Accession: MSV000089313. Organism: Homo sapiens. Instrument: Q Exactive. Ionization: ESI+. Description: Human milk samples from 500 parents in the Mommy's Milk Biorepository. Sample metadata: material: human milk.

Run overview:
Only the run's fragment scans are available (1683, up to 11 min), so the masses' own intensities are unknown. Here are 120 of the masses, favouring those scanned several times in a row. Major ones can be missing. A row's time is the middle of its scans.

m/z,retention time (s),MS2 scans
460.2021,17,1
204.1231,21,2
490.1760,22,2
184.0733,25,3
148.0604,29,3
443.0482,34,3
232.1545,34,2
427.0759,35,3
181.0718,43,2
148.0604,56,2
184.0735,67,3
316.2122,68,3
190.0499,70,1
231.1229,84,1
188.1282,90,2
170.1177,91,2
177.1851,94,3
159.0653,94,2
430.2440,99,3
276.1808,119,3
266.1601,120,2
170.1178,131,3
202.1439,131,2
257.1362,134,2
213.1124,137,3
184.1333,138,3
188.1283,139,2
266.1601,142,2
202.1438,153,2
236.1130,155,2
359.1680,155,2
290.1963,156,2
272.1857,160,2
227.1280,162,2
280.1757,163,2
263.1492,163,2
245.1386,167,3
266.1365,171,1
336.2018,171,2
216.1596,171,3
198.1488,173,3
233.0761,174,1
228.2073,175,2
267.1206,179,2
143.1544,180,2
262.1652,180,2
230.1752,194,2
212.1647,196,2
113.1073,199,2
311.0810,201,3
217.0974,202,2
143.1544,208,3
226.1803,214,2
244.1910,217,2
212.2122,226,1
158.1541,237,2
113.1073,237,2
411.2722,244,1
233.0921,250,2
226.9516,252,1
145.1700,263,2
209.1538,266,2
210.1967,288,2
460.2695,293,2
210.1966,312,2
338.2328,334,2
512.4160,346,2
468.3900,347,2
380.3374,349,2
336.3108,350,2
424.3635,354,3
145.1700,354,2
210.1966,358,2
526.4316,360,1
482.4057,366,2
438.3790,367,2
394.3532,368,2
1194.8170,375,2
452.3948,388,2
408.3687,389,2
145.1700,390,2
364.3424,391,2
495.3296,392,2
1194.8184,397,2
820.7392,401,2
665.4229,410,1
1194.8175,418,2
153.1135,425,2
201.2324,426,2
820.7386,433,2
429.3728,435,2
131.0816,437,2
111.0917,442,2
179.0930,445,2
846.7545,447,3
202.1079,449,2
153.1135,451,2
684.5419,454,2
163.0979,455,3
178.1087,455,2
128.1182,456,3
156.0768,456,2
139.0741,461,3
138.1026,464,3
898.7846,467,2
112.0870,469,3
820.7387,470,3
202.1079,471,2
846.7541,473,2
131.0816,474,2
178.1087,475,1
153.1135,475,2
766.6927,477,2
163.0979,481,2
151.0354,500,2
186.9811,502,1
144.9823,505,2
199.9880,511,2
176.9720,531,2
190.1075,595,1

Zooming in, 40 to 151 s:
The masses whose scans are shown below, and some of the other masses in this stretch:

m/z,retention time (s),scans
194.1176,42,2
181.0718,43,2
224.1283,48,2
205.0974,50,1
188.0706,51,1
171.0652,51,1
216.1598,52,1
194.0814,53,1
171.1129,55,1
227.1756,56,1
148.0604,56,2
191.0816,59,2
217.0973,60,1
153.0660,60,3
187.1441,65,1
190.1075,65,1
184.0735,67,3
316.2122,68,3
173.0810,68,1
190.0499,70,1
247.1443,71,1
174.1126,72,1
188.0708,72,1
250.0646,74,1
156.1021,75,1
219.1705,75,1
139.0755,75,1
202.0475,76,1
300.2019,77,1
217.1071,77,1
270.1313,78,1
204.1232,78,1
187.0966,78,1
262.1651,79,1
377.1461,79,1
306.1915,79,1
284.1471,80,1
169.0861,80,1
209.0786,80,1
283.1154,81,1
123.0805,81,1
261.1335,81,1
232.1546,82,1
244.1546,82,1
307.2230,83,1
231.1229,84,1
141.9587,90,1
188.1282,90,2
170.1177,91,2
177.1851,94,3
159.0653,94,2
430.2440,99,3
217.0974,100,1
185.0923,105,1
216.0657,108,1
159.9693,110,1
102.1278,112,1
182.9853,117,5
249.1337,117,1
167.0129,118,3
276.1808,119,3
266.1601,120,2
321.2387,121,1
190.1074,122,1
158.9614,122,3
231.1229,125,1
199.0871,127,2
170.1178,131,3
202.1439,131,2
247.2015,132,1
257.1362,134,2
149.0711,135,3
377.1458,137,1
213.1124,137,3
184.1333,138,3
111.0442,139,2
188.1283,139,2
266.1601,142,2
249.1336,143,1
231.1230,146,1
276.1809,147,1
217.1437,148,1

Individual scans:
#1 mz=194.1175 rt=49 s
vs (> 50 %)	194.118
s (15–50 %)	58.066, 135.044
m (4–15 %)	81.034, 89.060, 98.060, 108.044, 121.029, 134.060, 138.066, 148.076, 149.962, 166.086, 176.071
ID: Ion formula C11H16NO2+; adduct and structure open.
Candidates for C11H17NO3 [M+H-H2O]+, with the chance of each:
isoproterenol, CC(C)NCC(O)c1ccc(O)c(O)c1 (0.17)
none of these (0.83)
Peak formulas, by exact mass:
58.066 C3H8N+
81.034 C5H5O+
98.060 C5H8NO+ loss of C6H8O
108.044 C6H6NO+ loss of C5H10O
121.029 C7H5O2+ loss of C4H11N
134.060 C8H8NO+ loss of C3H8O
135.044 C8H7O2+ loss of C3H9N
148.076 C9H10NO+ loss of C2H6O
166.086 C9H12NO2+ loss of C2H4
194.118 C11H16NO2+ (precursor)

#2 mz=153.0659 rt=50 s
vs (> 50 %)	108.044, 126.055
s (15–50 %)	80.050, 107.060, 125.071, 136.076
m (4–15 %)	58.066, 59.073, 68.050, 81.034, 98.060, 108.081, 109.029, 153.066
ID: C7H9N2O2+; most likely C7H8N2O2 as [M+H]+. No structure assigned.
Peak formulas, by exact mass:
68.050 C4H6N+ loss of C3H3NO2
80.050 C5H6N+ loss of C2H3NO2
81.034 C5H5O+ loss of C2H4N2O
98.060 C5H8NO+ loss of C2HNO
107.060 C6H7N2+ loss of CH2O2
108.044 C6H6NO+ loss of CH3NO
109.029 C6H5O2+ loss of CH4N2
125.071 C6H9N2O+ loss of CO
126.055 C6H8NO2+ loss of HCN
153.066 C7H9N2O2+ (precursor)

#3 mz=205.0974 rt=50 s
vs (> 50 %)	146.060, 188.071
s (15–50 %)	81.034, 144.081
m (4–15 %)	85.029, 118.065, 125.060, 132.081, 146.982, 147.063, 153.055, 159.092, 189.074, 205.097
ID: Level 3: C11H12N2O2 | [M+H]+ | Tryptophan or isomer | NC(Cc1c[nH]c2ccccc12)C(=O)O The isomer O=C(O)CNCc1c[nH]c2ccccc12 fits about as well. Class: Organoheterocyclic compounds / Indoles and derivatives.
Peak formulas, by exact mass:
118.065 C8H8N+ loss of C3H5NO2
132.081 C9H10N+ loss of C2H3NO2
144.081 C10H10N+ loss of CH3NO2
146.060 C9H8NO+ loss of C2H5NO
159.092 C10H11N2+ loss of CH2O2
188.071 C11H10NO2+ loss of NH3
205.097 C11H13N2O2+ (precursor)

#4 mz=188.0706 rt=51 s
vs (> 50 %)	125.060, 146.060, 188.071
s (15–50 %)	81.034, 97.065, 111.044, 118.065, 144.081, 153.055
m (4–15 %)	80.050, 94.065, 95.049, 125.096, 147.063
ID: Appears at about the same time as scan 3, and together they fit one molecule, C11H12N2O2, as [M+H]+ there and [M+H-NH3]+ here. The ion is then C11H10NO2+.
Peak formulas, by exact mass:
80.050 C5H6N+
81.034 C5H5O+
95.049 C6H7O+ loss of C5H3NO
111.044 C6H7O2+ loss of C5H3N
118.065 C8H8N+ loss of C3H2O2
144.081 C10H10N+ loss of CO2
146.060 C9H8NO+ loss of C2H2O
188.071 C11H10NO2+ (precursor)

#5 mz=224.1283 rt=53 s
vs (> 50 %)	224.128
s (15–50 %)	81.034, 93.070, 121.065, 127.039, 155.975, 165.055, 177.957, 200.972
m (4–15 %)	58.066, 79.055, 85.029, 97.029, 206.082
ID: Ion formula C12H18NO3+; adduct and structure open.
Peak formulas, by exact mass:
58.066 C3H8N+
79.055 C6H7+
81.034 C5H5O+
85.029 C4H5O2+
93.070 C7H9+
97.029 C5H5O2+
121.065 C8H9O+
127.039 C6H7O3+ loss of C6H11N
165.055 C9H9O3+ loss of C3H9N
224.128 C12H18NO3+ (precursor)

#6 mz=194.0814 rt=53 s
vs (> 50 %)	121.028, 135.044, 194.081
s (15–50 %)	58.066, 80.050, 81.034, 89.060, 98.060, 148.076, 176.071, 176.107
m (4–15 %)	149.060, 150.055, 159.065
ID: Ion formula C10H12NO3+; adduct and structure open.
Peak formulas, by exact mass:
58.066 C3H8N+
80.050 C5H6N+
81.034 C5H5O+
89.060 C4H9O2+
98.060 C5H8NO+ loss of C5H4O2
121.028 C7H5O2+ loss of C3H7NO
135.044 C8H7O2+ loss of C2H5NO
148.076 C9H10NO+ loss of CH2O2
149.060 C9H9O2+ loss of CH3NO
150.055 C8H8NO2+ loss of C2H4O
176.071 C10H10NO2+ loss of H2O
194.081 C10H12NO3+ (precursor)

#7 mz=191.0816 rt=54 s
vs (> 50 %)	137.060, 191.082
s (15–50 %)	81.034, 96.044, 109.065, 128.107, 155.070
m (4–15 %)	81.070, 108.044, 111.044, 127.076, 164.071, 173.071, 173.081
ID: Ion formula C10H11N2O2+; adduct and structure open.
Peak formulas, by exact mass:
81.034 C5H5O+
81.070 C6H9+
96.044 C5H6NO+ loss of C5H5NO
108.044 C6H6NO+ loss of C4H5NO
109.065 C7H9O+ loss of C3H2N2O
111.044 C6H7O2+ loss of C4H4N2
137.060 C8H9O2+ loss of C2H2N2
164.071 C9H10NO2+ loss of HCN
173.071 C10H9N2O+ loss of H2O
191.082 C10H11N2O2+ (precursor)

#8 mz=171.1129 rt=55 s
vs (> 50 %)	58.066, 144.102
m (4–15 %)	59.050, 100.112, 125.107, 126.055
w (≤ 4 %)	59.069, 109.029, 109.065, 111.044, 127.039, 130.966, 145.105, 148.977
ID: Ion formula C8H15N2O2+; adduct and structure open.
Peak formulas, by exact mass:
58.066 C3H8N+
59.050 C3H7O+
100.112 C6H14N+ loss of C2HNO2
125.107 C7H13N2+ loss of CH2O2
126.055 C6H8NO2+ loss of C2H7N
144.102 C7H14NO2+ loss of HCN

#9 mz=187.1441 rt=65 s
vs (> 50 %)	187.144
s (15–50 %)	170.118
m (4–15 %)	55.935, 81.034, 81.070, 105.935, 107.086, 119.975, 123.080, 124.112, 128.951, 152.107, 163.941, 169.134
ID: Ion formula C9H19N2O2+; adduct and structure open.
Peak formulas, by exact mass:
81.034 C5H5O+
81.070 C6H9+
107.086 C8H11+
123.080 C8H11O+
124.112 C8H14N+ loss of CH5NO2
152.107 C9H14NO+ loss of H2O + NH3
169.134 C9H17N2O+ loss of H2O
170.118 C9H16NO2+ loss of NH3
187.144 C9H19N2O2+ (precursor)

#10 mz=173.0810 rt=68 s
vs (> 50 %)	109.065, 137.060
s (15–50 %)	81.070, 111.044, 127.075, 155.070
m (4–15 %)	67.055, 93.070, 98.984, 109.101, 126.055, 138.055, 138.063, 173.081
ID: Ion formula C8H13O4+; adduct and structure open.
Peak formulas, by exact mass:
67.055 C5H7+
81.070 C6H9+ loss of C2H4O4
93.070 C7H9+ loss of CH4O4
109.065 C7H9O+ loss of CH2O2 + H2O
111.044 C6H7O2+ loss of C2H6O2
127.075 C7H11O2+ loss of CH2O2
137.060 C8H9O2+ loss of 2 H2O
155.070 C8H11O3+ loss of H2O
173.081 C8H13O4+ (precursor)

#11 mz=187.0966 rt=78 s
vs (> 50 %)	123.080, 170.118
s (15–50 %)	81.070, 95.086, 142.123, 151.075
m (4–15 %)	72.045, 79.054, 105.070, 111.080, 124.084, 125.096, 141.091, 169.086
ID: C9H15O4+; most likely C9H14O4 as [M+H]+. No structure assigned. A better scan would help confirm this.
Peak formulas, by exact mass:
79.054 C6H7+
81.070 C6H9+
95.086 C7H11+ loss of C2H4O4
105.070 C8H9+
111.080 C7H11O+ loss of C2H4O3
123.080 C8H11O+ loss of CH2O2 + H2O
125.096 C8H13O+ loss of CH2O3
141.091 C8H13O2+ loss of CH2O2
151.075 C9H11O2+ loss of 2 H2O
169.086 C9H13O3+ loss of H2O

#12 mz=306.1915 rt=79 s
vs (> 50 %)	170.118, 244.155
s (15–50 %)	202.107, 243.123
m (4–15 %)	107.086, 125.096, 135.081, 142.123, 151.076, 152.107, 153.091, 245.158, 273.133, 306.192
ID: Ion formula C14H28NO6+; adduct and structure open.
Peak formulas, by exact mass:
107.086 C8H11+
125.096 C8H13O+
135.081 C9H11O+
142.123 C8H16NO+
151.076 C9H11O2+
152.107 C9H14NO+
153.091 C9H13O2+
170.118 C9H16NO2+
202.107 C9H16NO4+
243.123 C12H19O5+
244.155 C12H22NO4+ loss of C2H6O2
306.192 C14H28NO6+ (precursor)

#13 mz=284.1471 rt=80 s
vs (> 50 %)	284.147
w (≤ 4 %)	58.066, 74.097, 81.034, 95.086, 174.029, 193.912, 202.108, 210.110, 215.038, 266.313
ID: C12H23NNaO5+; most likely C12H23NO5 as [M+Na]+. No structure assigned. Class: Fatty Acyls. Another ion of the same compound would help confirm this.
Peak formulas, by exact mass:
58.066 C3H8N+
74.097 C4H12N+
81.034 C5H5O+
95.086 C7H11+
202.108 C9H16NO4+ loss of C3H7NaO
210.110 C9H17NNaO3+ loss of C3H6O2
284.147 C12H23NNaO5+ (precursor)

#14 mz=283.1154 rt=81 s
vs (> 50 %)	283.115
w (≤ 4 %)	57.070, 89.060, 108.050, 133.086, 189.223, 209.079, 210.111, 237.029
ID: C12H20NaO6+; most likely C12H20O6 as [M+Na]+. No structure assigned.
Candidates for C12H20O6 [M+Na]+, with the chance of each:
1,2,3-tripropanoylglycerol, CCC(=O)OCC(COC(=O)CC)OC(=O)CC (0.49)
none of these (0.51)
Peak formulas, by exact mass:
57.070 C4H9+
89.060 C4H9O2+
133.086 C6H13O3+
209.079 C9H14NaO4+ loss of C3H6O2
283.115 C12H20NaO6+ (precursor)

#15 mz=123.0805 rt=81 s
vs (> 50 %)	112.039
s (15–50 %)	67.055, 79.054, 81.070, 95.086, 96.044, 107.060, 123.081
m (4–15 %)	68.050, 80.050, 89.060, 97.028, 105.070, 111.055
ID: Ion formula C8H11O+; adduct and structure open.

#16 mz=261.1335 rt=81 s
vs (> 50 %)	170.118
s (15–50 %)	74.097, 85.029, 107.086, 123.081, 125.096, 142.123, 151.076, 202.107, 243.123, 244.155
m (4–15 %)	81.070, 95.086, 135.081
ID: Appears at about the same time as scan 14, and together they fit one molecule, C12H20O6, as [M+Na]+ there and [M+H]+ here. That would make the ion C12H21O6+.
Peak formulas, by exact mass:
81.070 C6H9+
85.029 C4H5O2+
95.086 C7H11+
107.086 C8H11+
123.081 C8H11O+
125.096 C8H13O+
135.081 C9H11O+
151.076 C9H11O2+
243.123 C12H19O5+ loss of H2O

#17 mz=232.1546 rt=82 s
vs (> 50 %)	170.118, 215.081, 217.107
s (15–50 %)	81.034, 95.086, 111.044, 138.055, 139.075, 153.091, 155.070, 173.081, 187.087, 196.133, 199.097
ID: Ion formula C11H22NO4+; adduct and structure open. A better scan would help confirm this.
Peak formulas, by exact mass:
81.034 C5H5O+
95.086 C7H11+
111.044 C6H7O2+
139.075 C8H11O2+
153.091 C9H13O2+
155.070 C8H11O3+
170.118 C9H16NO2+ loss of C2H6O2
173.081 C8H13O4+ loss of C3H9N
196.133 C11H18NO2+ loss of 2 H2O

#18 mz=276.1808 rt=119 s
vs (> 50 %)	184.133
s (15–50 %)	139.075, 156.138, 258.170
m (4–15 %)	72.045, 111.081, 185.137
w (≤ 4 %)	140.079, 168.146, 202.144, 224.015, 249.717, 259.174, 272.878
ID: C13H26NO5+; most likely C13H25NO5 as [M+H]+. No structure assigned. Class: Fatty Acyls.
Candidates for C13H25NO5 [M+H]+, with the chance of each:
CN(C)C(=O)CCCCCCC(=O)OCC(O)CO (in silico) (0.19)
none of these (0.81)
Peak formulas, by exact mass:
72.045 C3H6NO+
111.081 C7H11O+
139.075 C8H11O2+
156.138 C9H18NO+
184.133 C10H18NO2+ loss of C3H8O3
258.170 C13H24NO4+ loss of H2O

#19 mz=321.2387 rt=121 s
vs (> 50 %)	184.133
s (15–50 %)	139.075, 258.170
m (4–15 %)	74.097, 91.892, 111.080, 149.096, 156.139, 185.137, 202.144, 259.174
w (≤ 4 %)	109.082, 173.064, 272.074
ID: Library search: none. Tentative formulas, best first: C15H33N2O5+, score 0.29. Low-mass fragments fit 156.139 C9H18NO+, 111.080 C7H11O+, 74.097 C4H12N+.

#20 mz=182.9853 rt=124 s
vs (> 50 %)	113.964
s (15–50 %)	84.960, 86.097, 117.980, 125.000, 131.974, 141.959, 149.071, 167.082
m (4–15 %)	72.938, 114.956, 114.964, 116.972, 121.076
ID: Reads as iron adduct ion (FeC5H7N2O2+). A better scan would help confirm this.

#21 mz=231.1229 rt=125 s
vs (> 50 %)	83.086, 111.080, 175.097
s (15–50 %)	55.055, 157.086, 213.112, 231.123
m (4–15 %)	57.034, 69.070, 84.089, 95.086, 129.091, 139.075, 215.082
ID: Ion formula C11H19O5+; adduct and structure open.
Peak formulas, by exact mass:
55.055 C4H7+
57.034 C3H5O+
69.070 C5H9+
83.086 C6H11+
95.086 C7H11+
111.080 C7H11O+
129.091 C7H13O2+
139.075 C8H11O2+ loss of C3H8O3
157.086 C8H13O3+ loss of C3H6O2
175.097 C8H15O4+ loss of C3H4O
213.112 C11H17O4+ loss of H2O
231.123 C11H19O5+ (precursor)

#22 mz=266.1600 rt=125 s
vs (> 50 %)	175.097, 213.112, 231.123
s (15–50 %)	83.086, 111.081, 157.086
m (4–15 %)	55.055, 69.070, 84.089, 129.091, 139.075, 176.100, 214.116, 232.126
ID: A weak lead: MG 8:1;O2, C11H20O6, [M+NH4]+.
Peak formulas, by exact mass:
55.055 C4H7+
69.070 C5H9+
83.086 C6H11+
111.081 C7H11O+
129.091 C7H13O2+
139.075 C8H11O2+
157.086 C8H13O3+
175.097 C8H15O4+ loss of C3H9NO2
213.112 C11H17O4+ loss of 2 H2O + NH3
231.123 C11H19O5+ loss of H2O + NH3

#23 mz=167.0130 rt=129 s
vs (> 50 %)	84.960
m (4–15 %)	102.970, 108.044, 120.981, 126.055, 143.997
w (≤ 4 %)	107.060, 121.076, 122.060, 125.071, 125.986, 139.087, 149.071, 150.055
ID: Reads as calcium adduct ion (CaC5H7N2O2+).

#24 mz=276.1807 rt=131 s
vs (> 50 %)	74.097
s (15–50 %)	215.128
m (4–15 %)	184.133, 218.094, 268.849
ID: Best ion formula, uncertain: C13H26NO5+.
Peak formulas, by exact mass:
74.097 C4H12N+
184.133 C10H18NO2+ loss of C3H8O3
215.128 C11H19O4+ loss of C2H7NO

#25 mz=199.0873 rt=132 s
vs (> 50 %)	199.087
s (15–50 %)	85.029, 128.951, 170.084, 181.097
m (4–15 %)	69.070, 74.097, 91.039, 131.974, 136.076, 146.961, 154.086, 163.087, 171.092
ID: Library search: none. No confident formula. Losses from the precursor: CO to 171.092. Low-mass fragments fit 171.092 C11H11N2+, 69.070 C5H9+.

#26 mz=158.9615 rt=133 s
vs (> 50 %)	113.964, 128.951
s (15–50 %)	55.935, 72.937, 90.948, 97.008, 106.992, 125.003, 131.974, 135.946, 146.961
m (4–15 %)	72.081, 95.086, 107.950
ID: Likely salt cluster ion.

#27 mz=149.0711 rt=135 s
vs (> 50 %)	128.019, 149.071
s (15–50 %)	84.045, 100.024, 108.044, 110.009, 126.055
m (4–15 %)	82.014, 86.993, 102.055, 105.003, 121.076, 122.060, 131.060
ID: Best ion formula, uncertain: C8H9N2O+. A better scan would help confirm this. Some main peaks are unassigned, so the spectrum may be mixed.

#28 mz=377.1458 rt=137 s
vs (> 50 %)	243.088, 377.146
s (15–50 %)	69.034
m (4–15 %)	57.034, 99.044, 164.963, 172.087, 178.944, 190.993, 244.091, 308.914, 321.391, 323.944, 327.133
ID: Best ion formula, uncertain: C17H21N4O6+. The call may need more than this one scan.
Candidates for C17H20N4O6 [M+H]+, with the chance of each:
Riboflavin, Cc1cc2nc3c(=O)[nH]c(=O)nc-3n(CC(O)C(O)C(O)CO)c2cc1C (0.50)
Cc1cc2nc3[nH]c(=O)n(CC(O)C(O)C(O)CO)c(=O)c3nc2cc1C (0.07)
Cc1cccc2c1nc1c(=O)n(C)c(=O)nc-1n2CC(O)C(O)C(O)CO (0.05)
Cc1cc2nc(-c3nnco3)c(=O)n(CC(O)C(O)C(O)CO)c2cc1C (0.03)
none of these (0.35)
Peak formulas, by exact mass:
57.034 C3H5O+
69.034 C4H5O+
99.044 C5H7O2+
172.087 C10H10N3+
243.088 C12H11N4O2+
377.146 C17H21N4O6+ (precursor)

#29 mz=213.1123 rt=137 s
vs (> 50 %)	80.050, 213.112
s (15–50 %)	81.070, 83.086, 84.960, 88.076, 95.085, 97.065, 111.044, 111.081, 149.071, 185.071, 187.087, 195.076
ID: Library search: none. No confident formula. Losses from the precursor: C5H8O4 to 81.070. Low-mass fragments fit 111.081 C7H11O+, 111.044 C6H7O2+, 97.065 C6H9O+, 95.085 C7H11+, 88.076 C4H10NO+, 83.086 C6H11+, 81.070 C6H9+, 80.050 C5H6N+.

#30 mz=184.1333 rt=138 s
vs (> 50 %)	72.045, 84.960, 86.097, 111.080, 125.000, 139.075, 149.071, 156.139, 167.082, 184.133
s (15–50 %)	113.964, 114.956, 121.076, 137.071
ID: Ion formula C10H18NO2+; adduct and structure open. Another ion of the same compound would help confirm this.

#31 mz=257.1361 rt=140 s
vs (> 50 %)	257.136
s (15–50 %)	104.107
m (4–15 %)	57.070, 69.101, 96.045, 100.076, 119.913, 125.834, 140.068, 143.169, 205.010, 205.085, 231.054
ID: Best ion formula, uncertain: C11H22NaO5+. Another ion of the same compound would help confirm this.

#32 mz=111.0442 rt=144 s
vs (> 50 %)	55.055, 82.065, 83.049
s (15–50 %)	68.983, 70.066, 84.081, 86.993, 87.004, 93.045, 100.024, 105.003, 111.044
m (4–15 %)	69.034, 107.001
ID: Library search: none. No confident formula. Losses from the precursor: CO to 83.049, C2H2O to 69.034. Low-mass fragments fit 83.049 C5H7O+, 69.034 C4H5O+.

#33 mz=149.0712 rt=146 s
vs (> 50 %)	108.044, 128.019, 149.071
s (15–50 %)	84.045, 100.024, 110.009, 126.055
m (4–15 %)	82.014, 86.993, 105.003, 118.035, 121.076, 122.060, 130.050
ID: Best ion formula, uncertain: C8H9N2O+. A better scan would help confirm this. Some main peaks are unassigned, so the spectrum may be mixed.

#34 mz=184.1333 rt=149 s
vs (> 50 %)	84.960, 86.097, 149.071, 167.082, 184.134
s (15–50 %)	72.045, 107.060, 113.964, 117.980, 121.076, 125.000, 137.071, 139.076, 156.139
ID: Ion formula C10H18NO2+; adduct and structure open. Another ion of the same compound would help confirm this.

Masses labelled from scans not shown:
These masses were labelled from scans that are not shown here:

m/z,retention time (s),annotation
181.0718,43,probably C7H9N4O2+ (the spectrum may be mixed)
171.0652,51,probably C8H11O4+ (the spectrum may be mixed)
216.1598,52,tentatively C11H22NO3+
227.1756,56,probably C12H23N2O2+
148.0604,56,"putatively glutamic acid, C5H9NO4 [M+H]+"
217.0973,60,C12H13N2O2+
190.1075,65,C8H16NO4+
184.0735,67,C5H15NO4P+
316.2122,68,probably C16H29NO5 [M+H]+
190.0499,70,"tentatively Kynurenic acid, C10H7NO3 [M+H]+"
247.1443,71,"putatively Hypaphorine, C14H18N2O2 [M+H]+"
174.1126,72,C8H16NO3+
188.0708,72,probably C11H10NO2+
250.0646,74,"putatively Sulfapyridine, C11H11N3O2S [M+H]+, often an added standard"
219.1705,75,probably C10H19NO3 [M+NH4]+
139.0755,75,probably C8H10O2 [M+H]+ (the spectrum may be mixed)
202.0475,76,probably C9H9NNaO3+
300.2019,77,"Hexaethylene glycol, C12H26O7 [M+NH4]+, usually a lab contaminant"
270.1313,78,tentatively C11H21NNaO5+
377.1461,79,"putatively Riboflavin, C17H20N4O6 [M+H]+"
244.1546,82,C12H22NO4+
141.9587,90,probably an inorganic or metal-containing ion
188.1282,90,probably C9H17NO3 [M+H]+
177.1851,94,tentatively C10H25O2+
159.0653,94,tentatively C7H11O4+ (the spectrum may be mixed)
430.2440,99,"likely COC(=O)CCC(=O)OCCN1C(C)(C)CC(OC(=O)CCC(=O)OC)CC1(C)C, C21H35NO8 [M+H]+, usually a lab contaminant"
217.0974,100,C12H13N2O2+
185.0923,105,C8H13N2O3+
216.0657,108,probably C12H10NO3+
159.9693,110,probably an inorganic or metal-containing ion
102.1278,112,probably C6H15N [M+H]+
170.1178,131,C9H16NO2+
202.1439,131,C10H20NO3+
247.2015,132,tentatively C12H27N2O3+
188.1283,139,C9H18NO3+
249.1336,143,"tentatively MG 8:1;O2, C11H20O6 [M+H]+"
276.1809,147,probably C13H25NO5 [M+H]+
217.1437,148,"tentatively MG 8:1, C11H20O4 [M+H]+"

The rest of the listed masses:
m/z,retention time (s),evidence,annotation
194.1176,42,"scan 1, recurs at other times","C11H16NO2+ (perhaps background, or a peak's tail)"
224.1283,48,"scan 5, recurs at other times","C12H18NO3+ (perhaps background, or a peak's tail)"
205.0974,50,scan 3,"tentatively Tryptophan or an isomer, C11H12N2O2 [M+H]+"
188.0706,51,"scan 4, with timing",probably [M+H-NH3]+ of the molecule that gives 205.0974 (tentatively Tryptophan or an isomer)
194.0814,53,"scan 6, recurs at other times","C10H12NO3+ (perhaps background, or a peak's tail)"
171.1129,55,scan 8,C8H15N2O2+
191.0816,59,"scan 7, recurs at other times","C10H11N2O2+ (perhaps background, or a peak's tail)"
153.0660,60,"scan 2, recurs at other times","probably C7H8N2O2 [M+H]+ (perhaps background, or a peak's tail)"
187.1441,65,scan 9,C9H19N2O2+
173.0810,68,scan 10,C8H13O4+
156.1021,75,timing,probably [M+NH4]+ of the molecule that gives 139.0755 (C8H10O2)
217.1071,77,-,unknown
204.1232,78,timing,probably [M+NH4]+ of the molecule that gives 187.0966 (C9H14O4)
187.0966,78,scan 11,probably C9H14O4 [M+H]+
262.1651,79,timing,probably [M+H]+ of the molecule that gives 284.1471 (C12H23NO5)
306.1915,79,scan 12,C14H28NO6+
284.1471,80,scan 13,probably C12H23NO5 [M+Na]+
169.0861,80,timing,probably [M+H-H2O]+ of the molecule that gives 187.0966 (C9H14O4)
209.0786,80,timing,probably [M+Na]+ of the molecule that gives 187.0966 (C9H14O4)
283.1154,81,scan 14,probably C12H20O6 [M+Na]+
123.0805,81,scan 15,probably C8H11O+
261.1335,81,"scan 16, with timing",probably [M+H]+ of the molecule that gives 283.1154 (C12H20O6)
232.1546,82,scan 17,probably C11H22NO4+
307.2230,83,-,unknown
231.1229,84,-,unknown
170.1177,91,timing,probably [M+H-H2O]+ of the molecule that gives 188.1282 (C9H17NO3)
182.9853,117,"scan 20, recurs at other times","probably an iron adduct ion (perhaps background, or a peak's tail)"
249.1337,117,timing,probably [M+H]+ of the molecule that gives 266.1601 (tentatively MG 8:1;O2)
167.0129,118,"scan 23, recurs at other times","probably a calcium adduct ion (perhaps background, or a peak's tail)"
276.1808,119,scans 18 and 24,probably C13H25NO5 [M+H]+
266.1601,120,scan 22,"tentatively MG 8:1;O2, C11H20O6 [M+NH4]+"
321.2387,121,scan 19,unknown
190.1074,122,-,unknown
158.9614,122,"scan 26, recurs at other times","probably a salt cluster ion (perhaps background, or a peak's tail)"
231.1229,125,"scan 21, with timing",probably [M+H-H2O]+ of the molecule that gives 266.1601 (tentatively MG 8:1;O2)
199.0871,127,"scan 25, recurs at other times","unknown (perhaps background, or a peak's tail)"
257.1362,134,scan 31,tentatively C11H22NaO5+
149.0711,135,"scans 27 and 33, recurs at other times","tentatively C8H9N2O+ (the spectrum may be mixed) (perhaps background, or a peak's tail)"
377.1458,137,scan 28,tentatively C17H21N4O6+
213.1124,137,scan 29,unknown
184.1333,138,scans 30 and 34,probably C10H18NO2+
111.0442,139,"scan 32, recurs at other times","unknown (perhaps background, or a peak's tail)"
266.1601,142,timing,probably [M+NH4]+ of the molecule that gives 249.1336 (tentatively MG 8:1;O2)
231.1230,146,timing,probably [M+H-H2O]+ of the molecule that gives 249.1336 (tentatively MG 8:1;O2)

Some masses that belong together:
- At 50 s, 2 masses probably come from one molecule, tentatively Tryptophan or an isomer (C11H12N2O2): 205.0974 [M+H]+ and 188.0706 [M+H-NH3]+.
- At 75 s, 2 masses probably come from one molecule, C8H10O2: 139.0755 [M+H]+ and 156.1021 [M+NH4]+.
- At 78 s, 4 masses probably come from one molecule, C9H14O4: 187.0966 [M+H]+, 209.0786 [M+Na]+, 204.1232 [M+NH4]+ and 169.0861 [M+H-H2O]+.
- At 80 s, 2 masses probably come from one molecule, C12H23NO5: 284.1471 [M+Na]+ and 262.1651 [M+H]+.
- At 81 s, 2 masses probably come from one molecule, C12H20O6: 283.1154 [M+Na]+ and 261.1335 [M+H]+.
- At 90 s, 2 masses probably come from one molecule, C9H17NO3: 188.1282 [M+H]+ and 170.1177 [M+H-H2O]+.
- At 120 s, 3 masses probably come from one molecule, tentatively MG 8:1;O2 (C11H20O6): 266.1601 [M+NH4]+, 249.1337 [M+H]+ and 231.1229 [M+H-H2O]+.
- At 143 s, 3 masses probably come from one molecule, tentatively MG 8:1;O2 (C11H20O6): 249.1336 [M+H]+, 266.1601 [M+NH4]+ and 231.1230 [M+H-H2O]+.